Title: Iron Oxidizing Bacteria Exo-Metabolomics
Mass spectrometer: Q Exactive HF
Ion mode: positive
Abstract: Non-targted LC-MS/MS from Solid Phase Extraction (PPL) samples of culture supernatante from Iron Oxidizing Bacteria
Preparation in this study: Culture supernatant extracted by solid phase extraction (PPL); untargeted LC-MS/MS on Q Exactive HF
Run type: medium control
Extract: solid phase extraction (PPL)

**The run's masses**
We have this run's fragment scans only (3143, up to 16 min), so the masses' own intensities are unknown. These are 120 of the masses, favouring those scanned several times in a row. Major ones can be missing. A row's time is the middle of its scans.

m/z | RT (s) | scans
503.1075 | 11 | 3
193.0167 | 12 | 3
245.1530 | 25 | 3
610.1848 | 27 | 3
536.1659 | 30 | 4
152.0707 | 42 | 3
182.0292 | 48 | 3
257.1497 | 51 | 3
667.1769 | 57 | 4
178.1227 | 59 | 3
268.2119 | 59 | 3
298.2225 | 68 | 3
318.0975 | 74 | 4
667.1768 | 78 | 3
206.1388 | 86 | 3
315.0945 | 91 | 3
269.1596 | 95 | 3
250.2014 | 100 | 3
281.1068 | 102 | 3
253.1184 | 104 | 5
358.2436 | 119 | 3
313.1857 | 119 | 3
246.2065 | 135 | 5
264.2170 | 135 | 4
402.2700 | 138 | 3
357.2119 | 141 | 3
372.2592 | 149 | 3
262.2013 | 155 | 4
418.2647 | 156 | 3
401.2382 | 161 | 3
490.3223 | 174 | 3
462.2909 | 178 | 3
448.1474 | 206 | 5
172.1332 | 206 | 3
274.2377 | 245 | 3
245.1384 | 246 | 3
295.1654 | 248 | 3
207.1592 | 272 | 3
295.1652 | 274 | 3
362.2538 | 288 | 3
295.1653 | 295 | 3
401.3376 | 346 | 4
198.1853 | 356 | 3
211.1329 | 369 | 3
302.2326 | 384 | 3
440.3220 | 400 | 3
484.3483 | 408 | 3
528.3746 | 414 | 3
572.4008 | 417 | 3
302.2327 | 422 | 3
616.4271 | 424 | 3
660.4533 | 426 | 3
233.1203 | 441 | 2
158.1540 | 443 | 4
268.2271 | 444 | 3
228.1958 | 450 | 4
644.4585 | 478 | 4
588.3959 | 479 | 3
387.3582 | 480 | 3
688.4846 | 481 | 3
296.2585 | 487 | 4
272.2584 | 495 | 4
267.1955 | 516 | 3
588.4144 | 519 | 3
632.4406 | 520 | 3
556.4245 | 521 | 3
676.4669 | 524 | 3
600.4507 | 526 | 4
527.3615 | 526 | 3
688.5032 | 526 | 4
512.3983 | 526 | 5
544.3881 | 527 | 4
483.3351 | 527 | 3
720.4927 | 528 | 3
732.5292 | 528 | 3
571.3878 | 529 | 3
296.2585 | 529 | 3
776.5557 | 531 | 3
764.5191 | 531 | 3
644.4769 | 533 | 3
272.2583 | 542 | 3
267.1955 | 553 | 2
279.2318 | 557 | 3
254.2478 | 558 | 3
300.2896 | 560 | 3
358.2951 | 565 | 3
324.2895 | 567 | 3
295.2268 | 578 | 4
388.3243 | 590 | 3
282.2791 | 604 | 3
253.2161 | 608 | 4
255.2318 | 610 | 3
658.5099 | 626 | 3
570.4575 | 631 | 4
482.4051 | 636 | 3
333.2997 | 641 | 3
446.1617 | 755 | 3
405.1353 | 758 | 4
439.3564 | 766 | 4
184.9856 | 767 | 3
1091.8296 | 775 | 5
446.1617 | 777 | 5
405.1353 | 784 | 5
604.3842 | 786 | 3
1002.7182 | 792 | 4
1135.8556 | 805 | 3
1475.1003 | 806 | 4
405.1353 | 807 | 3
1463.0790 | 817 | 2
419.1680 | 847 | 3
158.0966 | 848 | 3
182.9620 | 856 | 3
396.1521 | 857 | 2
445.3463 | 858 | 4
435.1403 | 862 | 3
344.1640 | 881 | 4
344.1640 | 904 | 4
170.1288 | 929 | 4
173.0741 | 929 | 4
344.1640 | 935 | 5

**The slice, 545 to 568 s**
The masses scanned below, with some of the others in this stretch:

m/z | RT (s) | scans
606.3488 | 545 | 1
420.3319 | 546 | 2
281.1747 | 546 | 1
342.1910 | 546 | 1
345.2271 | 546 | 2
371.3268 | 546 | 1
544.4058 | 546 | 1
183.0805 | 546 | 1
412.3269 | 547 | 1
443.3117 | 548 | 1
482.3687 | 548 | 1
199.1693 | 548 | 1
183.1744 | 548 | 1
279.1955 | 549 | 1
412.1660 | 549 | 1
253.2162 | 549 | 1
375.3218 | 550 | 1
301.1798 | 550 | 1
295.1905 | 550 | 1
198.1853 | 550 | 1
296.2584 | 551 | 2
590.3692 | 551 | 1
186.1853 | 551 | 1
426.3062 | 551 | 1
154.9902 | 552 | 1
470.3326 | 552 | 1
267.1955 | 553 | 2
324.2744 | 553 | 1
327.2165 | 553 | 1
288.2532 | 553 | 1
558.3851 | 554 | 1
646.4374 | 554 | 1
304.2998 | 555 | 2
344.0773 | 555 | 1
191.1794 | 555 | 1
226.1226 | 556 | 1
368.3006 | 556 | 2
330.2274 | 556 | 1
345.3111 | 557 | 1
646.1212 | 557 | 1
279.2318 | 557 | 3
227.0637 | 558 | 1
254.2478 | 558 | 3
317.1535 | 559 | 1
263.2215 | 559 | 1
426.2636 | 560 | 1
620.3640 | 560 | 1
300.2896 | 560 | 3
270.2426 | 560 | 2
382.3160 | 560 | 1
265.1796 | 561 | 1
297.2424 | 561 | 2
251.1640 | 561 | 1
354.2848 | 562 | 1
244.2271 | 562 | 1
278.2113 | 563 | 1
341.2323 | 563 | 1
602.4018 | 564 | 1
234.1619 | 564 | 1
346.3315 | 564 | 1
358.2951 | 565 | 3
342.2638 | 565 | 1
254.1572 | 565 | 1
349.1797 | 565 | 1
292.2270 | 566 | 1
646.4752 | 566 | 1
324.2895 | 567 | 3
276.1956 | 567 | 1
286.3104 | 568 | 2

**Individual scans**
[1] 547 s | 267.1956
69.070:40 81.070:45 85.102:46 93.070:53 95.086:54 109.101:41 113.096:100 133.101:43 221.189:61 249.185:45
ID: Composition C16H27O3+; not identified further.
Fragment ions:
69.070 = C5H9+
81.070 = C6H9+
85.102 = C6H13+
93.070 = C7H9+
95.086 = C7H11+
109.101 = C8H13+
113.096 = C7H13O+
133.101 = C10H13+
249.185 = C16H25O2+ (loss of H2O)

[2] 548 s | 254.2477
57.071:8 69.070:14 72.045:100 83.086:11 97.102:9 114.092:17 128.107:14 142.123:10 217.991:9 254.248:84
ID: C16H32NO+; most likely C16H31NO as [M+H]+. No structure assigned.
Candidates for C16H31NO [M+H]+, with the chance of each:
0.21 CCCCCCCCCCCCCC=CC=NO (in silico)
0.79 not listed
Fragment ions:
57.071 = C4H9+
69.070 = C5H9+
72.045 = C3H6NO+
83.086 = C6H11+
97.102 = C7H13+
114.092 = C6H12NO+
128.107 = C7H14NO+
142.123 = C8H16NO+
254.248 = C16H32NO+ precursor

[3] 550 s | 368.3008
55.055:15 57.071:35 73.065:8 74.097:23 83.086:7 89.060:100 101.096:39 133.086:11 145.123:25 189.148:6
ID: Composition C18H42NO6+; not identified further.
Fragment ions:
55.055 = C4H7+
57.071 = C4H9+
73.065 = C4H9O+
83.086 = C6H11+
89.060 = C4H9O2+
101.096 = C6H13O+
133.086 = C6H13O3+
145.123 = C8H17O2+
189.148 = C10H21O3+

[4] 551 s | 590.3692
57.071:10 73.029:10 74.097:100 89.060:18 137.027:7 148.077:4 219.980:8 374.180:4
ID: By mass alone: 89.060 C4H9O2+, 74.097 C4H12N+, 73.029 C3H5O2+. Commonly read as 89.060 (polyethylene glycol unit), though other structures fit.

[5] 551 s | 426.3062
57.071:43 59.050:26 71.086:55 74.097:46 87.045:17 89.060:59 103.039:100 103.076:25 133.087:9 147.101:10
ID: Composition C20H44NO8+; not identified further. Likely class: Carboxylic acids and derivatives.
Fragment ions:
57.071 = C4H9+
59.050 = C3H7O+
71.086 = C5H11+
87.045 = C4H7O2+
89.060 = C4H9O2+
103.039 = C4H7O3+
103.076 = C5H11O2+
133.087 = C6H13O3+
147.101 = C7H15O3+

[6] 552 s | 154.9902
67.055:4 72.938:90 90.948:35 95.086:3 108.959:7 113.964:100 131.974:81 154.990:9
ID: Likely inorganic or metal-containing ion.

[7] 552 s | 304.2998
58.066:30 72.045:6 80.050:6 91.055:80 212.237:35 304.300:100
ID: [M]+ of C21H38N: Benzododecinium, CCCCCCCCCCCC[N+](C)(C)Cc1ccccc1, or an isomer much like it.
Fragment ions:
58.066 = C3H8N+
80.050 = C5H6N+
91.055 = C7H7+
212.237 = C14H30N+ (loss of C7H8)
304.300 = C21H38N+ precursor

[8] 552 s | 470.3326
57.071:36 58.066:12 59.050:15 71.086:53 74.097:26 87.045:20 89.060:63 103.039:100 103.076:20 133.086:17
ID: Composition C22H48NO9+; not identified further.
Fragment ions:
57.071 = C4H9+
59.050 = C3H7O+
71.086 = C5H11+
87.045 = C4H7O2+
89.060 = C4H9O2+
103.039 = C4H7O3+
103.076 = C5H11O2+
133.086 = C6H13O3+

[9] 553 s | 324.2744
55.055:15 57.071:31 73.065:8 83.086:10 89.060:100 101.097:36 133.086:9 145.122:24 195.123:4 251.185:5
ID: Tentatively 1-[2-[2-[2-(2-butoxyethoxy)ethoxy]ethoxy]ethoxy]butane, CCCCOCCOCCOCCOCCOCCCC (C16H34O5, [M+NH4]+).
Candidates for C16H34O5 [M+NH4]+, with the chance of each:
0.60 1-[2-[2-[2-(2-butoxyethoxy)ethoxy]ethoxy]ethoxy]butane, CCCCOCCOCCOCCOCCOCCCC
0.40 not listed
Fragment ions:
55.055 = C4H7+
57.071 = C4H9+
73.065 = C4H9O+
83.086 = C6H11+
89.060 = C4H9O2+
101.097 = C6H13O+
133.086 = C6H13O3+
145.122 = C8H17O2+

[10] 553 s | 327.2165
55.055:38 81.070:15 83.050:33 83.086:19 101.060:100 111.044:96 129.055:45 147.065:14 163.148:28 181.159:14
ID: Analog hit: 3-hydroxylauroyl glutamic acid | CCCCCCCCCC(O)CC(=O)NC(CCC(=O)O)C(=O)O | [M+H-H2O]+ | delta -0.9952 | +CH -N. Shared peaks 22, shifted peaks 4. That gives C18H31O5+. The scaffold is a hypothesis.
Fragment ions:
55.055 = C4H7+
81.070 = C6H9+
83.050 = C5H7O+
83.086 = C6H11+
101.060 = C5H9O2+
129.055 = C6H9O3+
147.065 = C6H11O4+
163.148 = C12H19+
181.159 = C12H21O+

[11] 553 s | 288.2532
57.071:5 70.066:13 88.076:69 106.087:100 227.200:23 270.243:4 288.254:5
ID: Level 2: Lauryl diethanolamide | C16H33NO3 | [M+H]+ | CCCCCCCCCCCC(=O)N(CCO)CCO Chain, branch and double-bond positions are not determined.
Fragment ions:
57.071 = C4H9+
70.066 = C4H8N+
88.076 = C4H10NO+
106.087 = C4H12NO2+
227.200 = C14H27O2+ (loss of C2H7NO)
270.243 = C16H32NO2+ (loss of H2O)
288.254 = C16H34NO3+ precursor

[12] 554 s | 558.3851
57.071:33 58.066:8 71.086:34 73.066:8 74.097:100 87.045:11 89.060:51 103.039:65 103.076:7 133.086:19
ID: Composition C26H56NO11+; not identified further.
Fragment ions:
57.071 = C4H9+
71.086 = C5H11+
73.066 = C4H9O+
87.045 = C4H7O2+
89.060 = C4H9O2+
103.039 = C4H7O3+
103.076 = C5H11O2+
133.086 = C6H13O3+

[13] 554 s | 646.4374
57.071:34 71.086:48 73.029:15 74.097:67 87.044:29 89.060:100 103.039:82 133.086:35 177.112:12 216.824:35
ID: Composition C30H64NO13+; not identified further.
Fragment ions:
57.071 = C4H9+
71.086 = C5H11+
73.029 = C3H5O2+
87.044 = C4H7O2+
89.060 = C4H9O2+
103.039 = C4H7O3+
133.086 = C6H13O3+
177.112 = C8H17O4+

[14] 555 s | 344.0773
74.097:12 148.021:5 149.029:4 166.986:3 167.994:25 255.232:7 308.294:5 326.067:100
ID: Candidate ion formulas, none certain: C17H14NO7+ 0.80. If right, neutral C17H13NO7, [M+H]+. By mass alone: 74.097 C4H12N+.

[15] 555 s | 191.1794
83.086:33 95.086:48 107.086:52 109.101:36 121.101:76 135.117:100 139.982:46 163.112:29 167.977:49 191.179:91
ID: Composition C14H23+; not identified further.
Fragment ions:
83.086 = C6H11+
95.086 = C7H11+ (loss of C7H12)
107.086 = C8H11+ (loss of C6H12)
109.101 = C8H13+ (loss of C6H10)
121.101 = C9H13+ (loss of C5H10)
135.117 = C10H15+ (loss of C4H8)
191.179 = C14H23+ precursor

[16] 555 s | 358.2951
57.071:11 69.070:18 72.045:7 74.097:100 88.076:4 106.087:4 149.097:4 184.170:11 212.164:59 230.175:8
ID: Tentative composition C20H40NO4+.
Fragment ions:
57.071 = C4H9+
69.070 = C5H9+
72.045 = C3H6NO+
74.097 = C4H12N+
88.076 = C4H10NO+
106.087 = C4H12NO2+
149.097 = C10H13O+
184.170 = C11H22NO+

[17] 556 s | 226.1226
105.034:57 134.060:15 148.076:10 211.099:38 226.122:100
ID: Likely [4-(dimethylamino)phenyl]-phenylmethanone, CN(C)c1ccc(C(=O)c2ccccc2)cc1 (C15H15NO, [M+H]+).
Candidates for C15H15NO [M+H]+, with the chance of each:
0.72 [4-(dimethylamino)phenyl]-phenylmethanone, CN(C)c1ccc(C(=O)c2ccccc2)cc1
0.28 not listed
Fragment ions:
105.034 = C7H5O+ benzoyl
134.060 = C8H8NO+ (loss of C7H8)
148.076 = C9H10NO+ from *C(=O)c1ccc(N(C)C)cc1
211.099 = C14H13NO+•
226.122 = C15H16NO+ precursor

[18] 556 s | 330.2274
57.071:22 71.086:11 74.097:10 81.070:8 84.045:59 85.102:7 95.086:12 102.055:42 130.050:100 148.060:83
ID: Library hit: glutamate dodecanoic acid; C17H31NO5; [M+H]+; CCCCCCCCCCCC(=O)NC(CCC(=O)O)C(=O)O. Chain isomers are possible.
Fragment ions:
57.071 = C4H9+
71.086 = C5H11+
81.070 = C6H9+
84.045 = C4H6NO+
85.102 = C6H13+
95.086 = C7H11+
102.055 = C4H8NO2+
130.050 = C5H8NO3+
148.060 = C5H10NO4+

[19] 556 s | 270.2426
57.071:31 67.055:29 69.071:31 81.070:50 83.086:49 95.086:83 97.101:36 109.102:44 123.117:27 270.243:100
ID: Composition C16H32NO2+; not identified further.
Fragment ions:
57.071 = C4H9+
67.055 = C5H7+
69.071 = C5H9+
81.070 = C6H9+
83.086 = C6H11+
95.086 = C7H11+
97.101 = C7H13+
109.102 = C8H13+
123.117 = C9H15+
270.243 = C16H32NO2+ precursor

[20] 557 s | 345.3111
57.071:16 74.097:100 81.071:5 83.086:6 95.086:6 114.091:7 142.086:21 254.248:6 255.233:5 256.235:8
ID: Candidate ion formulas, none certain: C19H41N2O3+ 0.78. If right, neutral C19H40N2O3, [M+H]+. Under C19H41N2O3+: assigned ions: 255.233 C16H31O2+, 254.248 C16H32NO+, 142.086 C7H12NO2+, 114.091 C6H12NO+, 95.086 C7H11+, 83.086 C6H11+, 81.071 C6H9+, 74.097 C4H12N+, 57.071 C4H9+.

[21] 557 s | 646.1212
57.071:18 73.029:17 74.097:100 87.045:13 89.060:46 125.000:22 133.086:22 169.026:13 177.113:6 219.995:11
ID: By mass alone: 89.060 C4H9O2+, 87.045 C4H7O2+, 74.097 C4H12N+. Commonly read as 89.060 (polyethylene glycol unit), though other structures fit.

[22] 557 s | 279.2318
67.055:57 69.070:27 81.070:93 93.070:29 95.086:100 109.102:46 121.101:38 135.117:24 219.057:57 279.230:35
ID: Composition C18H31O2+; not identified further. Likely class: Fatty Acyls.
Fragment ions:
67.055 = C5H7+
69.070 = C5H9+
81.070 = C6H9+
93.070 = C7H9+
95.086 = C7H11+
109.102 = C8H13+
121.101 = C9H13+
135.117 = C10H15+
279.230 = C18H31O2+ precursor

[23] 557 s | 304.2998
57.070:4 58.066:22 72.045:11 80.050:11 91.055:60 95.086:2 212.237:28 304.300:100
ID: [M]+ of C21H38N: Benzododecinium, CCCCCCCCCCCC[N+](C)(C)Cc1ccccc1, or an isomer much like it. Likely class: Benzene and substituted derivatives.
Fragment ions:
57.070 = C4H9+
58.066 = C3H8N+
80.050 = C5H6N+
91.055 = C7H7+
212.237 = C14H30N+ (loss of C7H8)
304.300 = C21H38N+ precursor

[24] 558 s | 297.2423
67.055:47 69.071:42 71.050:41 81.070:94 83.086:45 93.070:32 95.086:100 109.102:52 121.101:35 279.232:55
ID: Composition C18H33O3+; not identified further.
Fragment ions:
67.055 = C5H7+
69.071 = C5H9+
71.050 = C4H7O+
81.070 = C6H9+
83.086 = C6H11+
93.070 = C7H9+
95.086 = C7H11+
109.102 = C8H13+
121.101 = C9H13+

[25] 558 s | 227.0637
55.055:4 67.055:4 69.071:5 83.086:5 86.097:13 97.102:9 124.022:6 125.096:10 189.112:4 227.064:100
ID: Tentative composition C13H11N2S+. The call may need more than this one scan.

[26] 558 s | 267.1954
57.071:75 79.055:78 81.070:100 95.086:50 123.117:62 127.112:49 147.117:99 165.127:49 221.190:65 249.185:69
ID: Composition C16H27O3+; not identified further.
Fragment ions:
57.071 = C4H9+
79.055 = C6H7+
81.070 = C6H9+
95.086 = C7H11+
123.117 = C9H15+
127.112 = C8H15O+
147.117 = C11H15+
165.127 = C11H17O+
221.190 = C15H25O+ (loss of CH2O2)
249.185 = C16H25O2+ (loss of H2O)

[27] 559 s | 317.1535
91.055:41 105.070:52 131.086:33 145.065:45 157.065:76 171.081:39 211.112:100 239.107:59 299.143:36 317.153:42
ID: Composition C22H21O2+; not identified further.
Fragment ions:
91.055 = C7H7+
105.070 = C8H9+
131.086 = C10H11+
145.065 = C10H9O+
157.065 = C11H9O+
171.081 = C12H11O+
211.112 = C15H15O+
239.107 = C16H15O2+ (loss of C6H6)
317.153 = C22H21O2+ precursor

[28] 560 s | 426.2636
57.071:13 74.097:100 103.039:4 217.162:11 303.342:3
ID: Tentative composition C26H36NO4+.
Fragment ions:
57.071 = C4H9+
74.097 = C4H12N+

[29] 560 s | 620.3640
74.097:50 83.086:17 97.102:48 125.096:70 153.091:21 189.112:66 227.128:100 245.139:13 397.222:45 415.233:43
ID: Composition C30H54NO12+; not identified further.
Fragment ions:
83.086 = C6H11+
97.102 = C7H13+
125.096 = C8H13O+
153.091 = C9H13O2+
189.112 = C9H17O4+
227.128 = C12H19O4+
245.139 = C12H21O5+

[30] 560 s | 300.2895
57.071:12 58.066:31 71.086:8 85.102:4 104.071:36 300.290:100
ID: Composition C18H38NO2+; not identified further.
Candidates, with the chance of each:
0.06 laurcetium, CCCCCCCCCCCC[N+](C)(C)CC(=O)OCC as [M]+
0.04 carboxymethyl-dimethyl-tetradecylazanium, CCCCCCCCCCCCCC[N+](C)(C)CC(=O)O as [M+H]+
0.90 not listed
Fragment ions:
57.071 = C4H9+
58.066 = C3H8N+
71.086 = C5H11+
85.102 = C6H13+
104.071 = C4H10NO2+
300.290 = C18H38NO2+ precursor

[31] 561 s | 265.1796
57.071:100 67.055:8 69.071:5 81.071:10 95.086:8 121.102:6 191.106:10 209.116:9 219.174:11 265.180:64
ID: Composition C16H25O3+; not identified further.
Fragment ions:
57.071 = C4H9+
67.055 = C5H7+
69.071 = C5H9+
81.071 = C6H9+
95.086 = C7H11+
121.102 = C9H13+
265.180 = C16H25O3+ precursor

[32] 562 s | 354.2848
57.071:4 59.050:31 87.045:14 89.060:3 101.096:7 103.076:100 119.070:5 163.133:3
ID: C17H40NO6+; most likely C17H36O6 as [M+NH4]+. No structure assigned.
Candidates for C17H36O6 [M+NH4]+, with the chance of each:
0.42 CCCCOCCOCCOCOCCOCCOCCCC
0.58 not listed
Fragment ions:
59.050 = C3H7O+
87.045 = C4H7O2+
101.096 = C6H13O+
103.076 = C5H11O2+
119.070 = C5H11O3+

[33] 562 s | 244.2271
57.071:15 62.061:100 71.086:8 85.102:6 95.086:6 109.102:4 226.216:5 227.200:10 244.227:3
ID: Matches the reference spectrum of N-lauroylethanolamine. Formula C14H29NO2, ion [M+H]+, structure CCCCCCCCCCCC(=O)NCCO. Chain, branch and double-bond positions are not determined.
Fragment ions:
57.071 = C4H9+
62.061 = C2H8NO+
71.086 = C5H11+
95.086 = C7H11+
109.102 = C8H13+
226.216 = C14H28NO+ (loss of H2O)
227.200 = C14H27O2+ (loss of NH3)
244.227 = C14H30NO2+ precursor

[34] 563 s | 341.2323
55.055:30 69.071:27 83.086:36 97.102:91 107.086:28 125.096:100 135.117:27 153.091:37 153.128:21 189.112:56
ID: Composition C19H33O5+; not identified further.
Fragment ions:
55.055 = C4H7+
69.071 = C5H9+
83.086 = C6H11+
97.102 = C7H13+
107.086 = C8H11+
125.096 = C8H13O+
135.117 = C10H15+
153.091 = C9H13O2+
153.128 = C10H17O+
189.112 = C9H17O4+

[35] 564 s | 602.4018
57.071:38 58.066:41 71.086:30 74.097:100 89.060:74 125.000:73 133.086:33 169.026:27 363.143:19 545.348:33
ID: Candidate ion formulas, none certain: C28H61NO10P+ 0.20. By mass alone: 133.086 C6H13O3+, 89.060 C4H9O2+, 74.097 C4H12N+, 71.086 C5H11+, 58.066 C3H8N+. Commonly read as 133.086 (polyethylene glycol unit), 89.060 (polyethylene glycol unit), though other structures fit.

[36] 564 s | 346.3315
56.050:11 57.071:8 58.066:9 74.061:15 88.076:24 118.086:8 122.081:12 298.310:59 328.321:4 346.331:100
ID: Composition C20H44NO3+; not identified further.
Fragment ions:
56.050 = C3H6N+
57.071 = C4H9+
58.066 = C3H8N+
74.061 = C3H8NO+
88.076 = C4H10NO+
118.086 = C5H12NO2+
122.081 = C4H12NO3+
346.331 = C20H44NO3+ precursor

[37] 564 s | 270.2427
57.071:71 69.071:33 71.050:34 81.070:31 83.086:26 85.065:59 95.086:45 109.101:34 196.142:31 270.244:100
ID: A weak lead: FA 16:2, C16H28O2, [M+NH4]+.
Fragment ions:
57.071 = C4H9+
69.071 = C5H9+
71.050 = C4H7O+
81.070 = C6H9+
83.086 = C6H11+
85.065 = C5H9O+
95.086 = C7H11+
109.101 = C8H13+
270.244 = C16H32NO2+ precursor

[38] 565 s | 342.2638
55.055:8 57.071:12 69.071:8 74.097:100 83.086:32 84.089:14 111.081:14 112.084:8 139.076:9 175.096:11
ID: Composition C19H36NO4+; not identified further.
Fragment ions:
55.055 = C4H7+
57.071 = C4H9+
69.071 = C5H9+
74.097 = C4H12N+
83.086 = C6H11+
111.081 = C7H11O+
139.076 = C8H11O2+

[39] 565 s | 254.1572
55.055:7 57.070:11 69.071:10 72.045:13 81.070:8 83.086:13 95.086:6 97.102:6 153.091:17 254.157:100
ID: By mass alone: 97.102 C7H13+, 95.086 C7H11+, 83.086 C6H11+, 81.070 C6H9+, 57.070 C4H9+.

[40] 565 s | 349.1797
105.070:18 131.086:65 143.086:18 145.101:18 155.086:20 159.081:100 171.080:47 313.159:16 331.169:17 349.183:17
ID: C23H25O3+; most likely C23H24O3 as [M+H]+. No structure assigned.
Fragment ions:
105.070 = C8H9+
131.086 = C10H11+
143.086 = C11H11+
145.101 = C11H13+
155.086 = C12H11+
159.081 = C11H11O+
171.080 = C12H11O+
313.159 = C23H21O+ (loss of 2 H2O)
349.183 = C23H25O3+ precursor

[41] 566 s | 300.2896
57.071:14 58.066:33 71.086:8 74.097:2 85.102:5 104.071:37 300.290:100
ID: Composition C18H38NO2+; not identified further.
Candidates, with the chance of each:
0.06 laurcetium, CCCCCCCCCCCC[N+](C)(C)CC(=O)OCC as [M]+
0.04 carboxymethyl-dimethyl-tetradecylazanium, CCCCCCCCCCCCCC[N+](C)(C)CC(=O)O as [M+H]+
0.90 not listed
Fragment ions:
57.071 = C4H9+
58.066 = C3H8N+
71.086 = C5H11+
74.097 = C4H12N+
85.102 = C6H13+
104.071 = C4H10NO2+
300.290 = C18H38NO2+ precursor

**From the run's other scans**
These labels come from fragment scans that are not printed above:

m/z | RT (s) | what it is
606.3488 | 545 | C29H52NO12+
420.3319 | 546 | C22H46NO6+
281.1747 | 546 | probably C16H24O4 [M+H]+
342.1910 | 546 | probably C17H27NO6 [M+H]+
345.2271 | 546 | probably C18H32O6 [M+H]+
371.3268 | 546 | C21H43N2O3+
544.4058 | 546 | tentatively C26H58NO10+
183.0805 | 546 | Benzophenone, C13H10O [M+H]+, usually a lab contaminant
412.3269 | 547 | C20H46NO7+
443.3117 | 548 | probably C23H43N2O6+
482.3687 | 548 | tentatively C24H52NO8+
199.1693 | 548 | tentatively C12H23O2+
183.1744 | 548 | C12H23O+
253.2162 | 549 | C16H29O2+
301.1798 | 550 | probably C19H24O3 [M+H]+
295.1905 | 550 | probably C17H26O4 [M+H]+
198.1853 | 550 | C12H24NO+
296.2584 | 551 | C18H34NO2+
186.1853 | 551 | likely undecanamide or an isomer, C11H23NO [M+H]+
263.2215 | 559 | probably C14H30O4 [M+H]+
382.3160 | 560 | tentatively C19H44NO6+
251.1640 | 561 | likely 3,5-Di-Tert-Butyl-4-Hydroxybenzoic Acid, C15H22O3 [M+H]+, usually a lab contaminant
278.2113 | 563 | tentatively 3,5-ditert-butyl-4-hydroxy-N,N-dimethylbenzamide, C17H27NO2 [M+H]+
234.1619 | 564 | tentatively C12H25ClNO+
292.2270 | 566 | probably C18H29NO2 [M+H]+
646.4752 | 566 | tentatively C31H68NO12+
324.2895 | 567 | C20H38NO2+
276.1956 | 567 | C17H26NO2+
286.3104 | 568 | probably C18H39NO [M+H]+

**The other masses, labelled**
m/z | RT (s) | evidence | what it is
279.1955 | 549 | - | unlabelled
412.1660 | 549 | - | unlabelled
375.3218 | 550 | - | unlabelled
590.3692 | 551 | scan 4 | unlabelled
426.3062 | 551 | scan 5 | C20H44NO8+
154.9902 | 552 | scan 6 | probably an inorganic or metal-containing ion
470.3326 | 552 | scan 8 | C22H48NO9+
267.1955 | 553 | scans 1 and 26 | C16H27O3+
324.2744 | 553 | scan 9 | tentatively 1-[2-[2-[2-(2-butoxyethoxy)ethoxy]ethoxy]ethoxy]butane, C16H34O5 [M+NH4]+, usually a lab contaminant
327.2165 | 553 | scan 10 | C18H31O5+
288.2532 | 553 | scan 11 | putatively Lauryl diethanolamide or an isomer, C16H33NO3 [M+H]+, usually a lab contaminant
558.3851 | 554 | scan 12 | C26H56NO11+
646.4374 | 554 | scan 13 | C30H64NO13+
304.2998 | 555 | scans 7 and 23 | Benzododecinium or an isomer, C21H38N [M]+, usually a lab contaminant
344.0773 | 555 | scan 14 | unlabelled
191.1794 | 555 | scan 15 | C14H23+
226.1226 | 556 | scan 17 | likely [4-(dimethylamino)phenyl]-phenylmethanone, C15H15NO [M+H]+, usually a lab contaminant
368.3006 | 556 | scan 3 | C18H42NO6+
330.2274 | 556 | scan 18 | putatively glutamate dodecanoic acid or an isomer, C17H31NO5 [M+H]+
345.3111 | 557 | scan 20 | unlabelled
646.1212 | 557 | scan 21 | unlabelled
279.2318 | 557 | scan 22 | C18H31O2+
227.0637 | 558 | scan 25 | tentatively C13H11N2S+
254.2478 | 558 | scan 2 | probably C16H31NO [M+H]+
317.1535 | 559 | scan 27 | C22H21O2+
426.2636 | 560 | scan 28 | tentatively C26H36NO4+
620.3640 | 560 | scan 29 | C30H54NO12+
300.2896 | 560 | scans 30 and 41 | C18H38NO2+
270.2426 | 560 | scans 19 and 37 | tentatively FA 16:2, C16H28O2 [M+NH4]+
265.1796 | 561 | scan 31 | C16H25O3+
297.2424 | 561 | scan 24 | C18H33O3+
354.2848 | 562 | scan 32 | probably C17H36O6 [M+NH4]+
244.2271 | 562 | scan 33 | putatively N-lauroylethanolamine or an isomer, C14H29NO2 [M+H]+
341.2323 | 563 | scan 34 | C19H33O5+
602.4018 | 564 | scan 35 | unlabelled
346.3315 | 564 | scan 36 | C20H44NO3+
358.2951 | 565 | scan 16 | tentatively C20H40NO4+
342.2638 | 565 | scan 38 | C19H36NO4+
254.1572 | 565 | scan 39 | unlabelled
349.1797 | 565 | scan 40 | probably C23H24O3 [M+H]+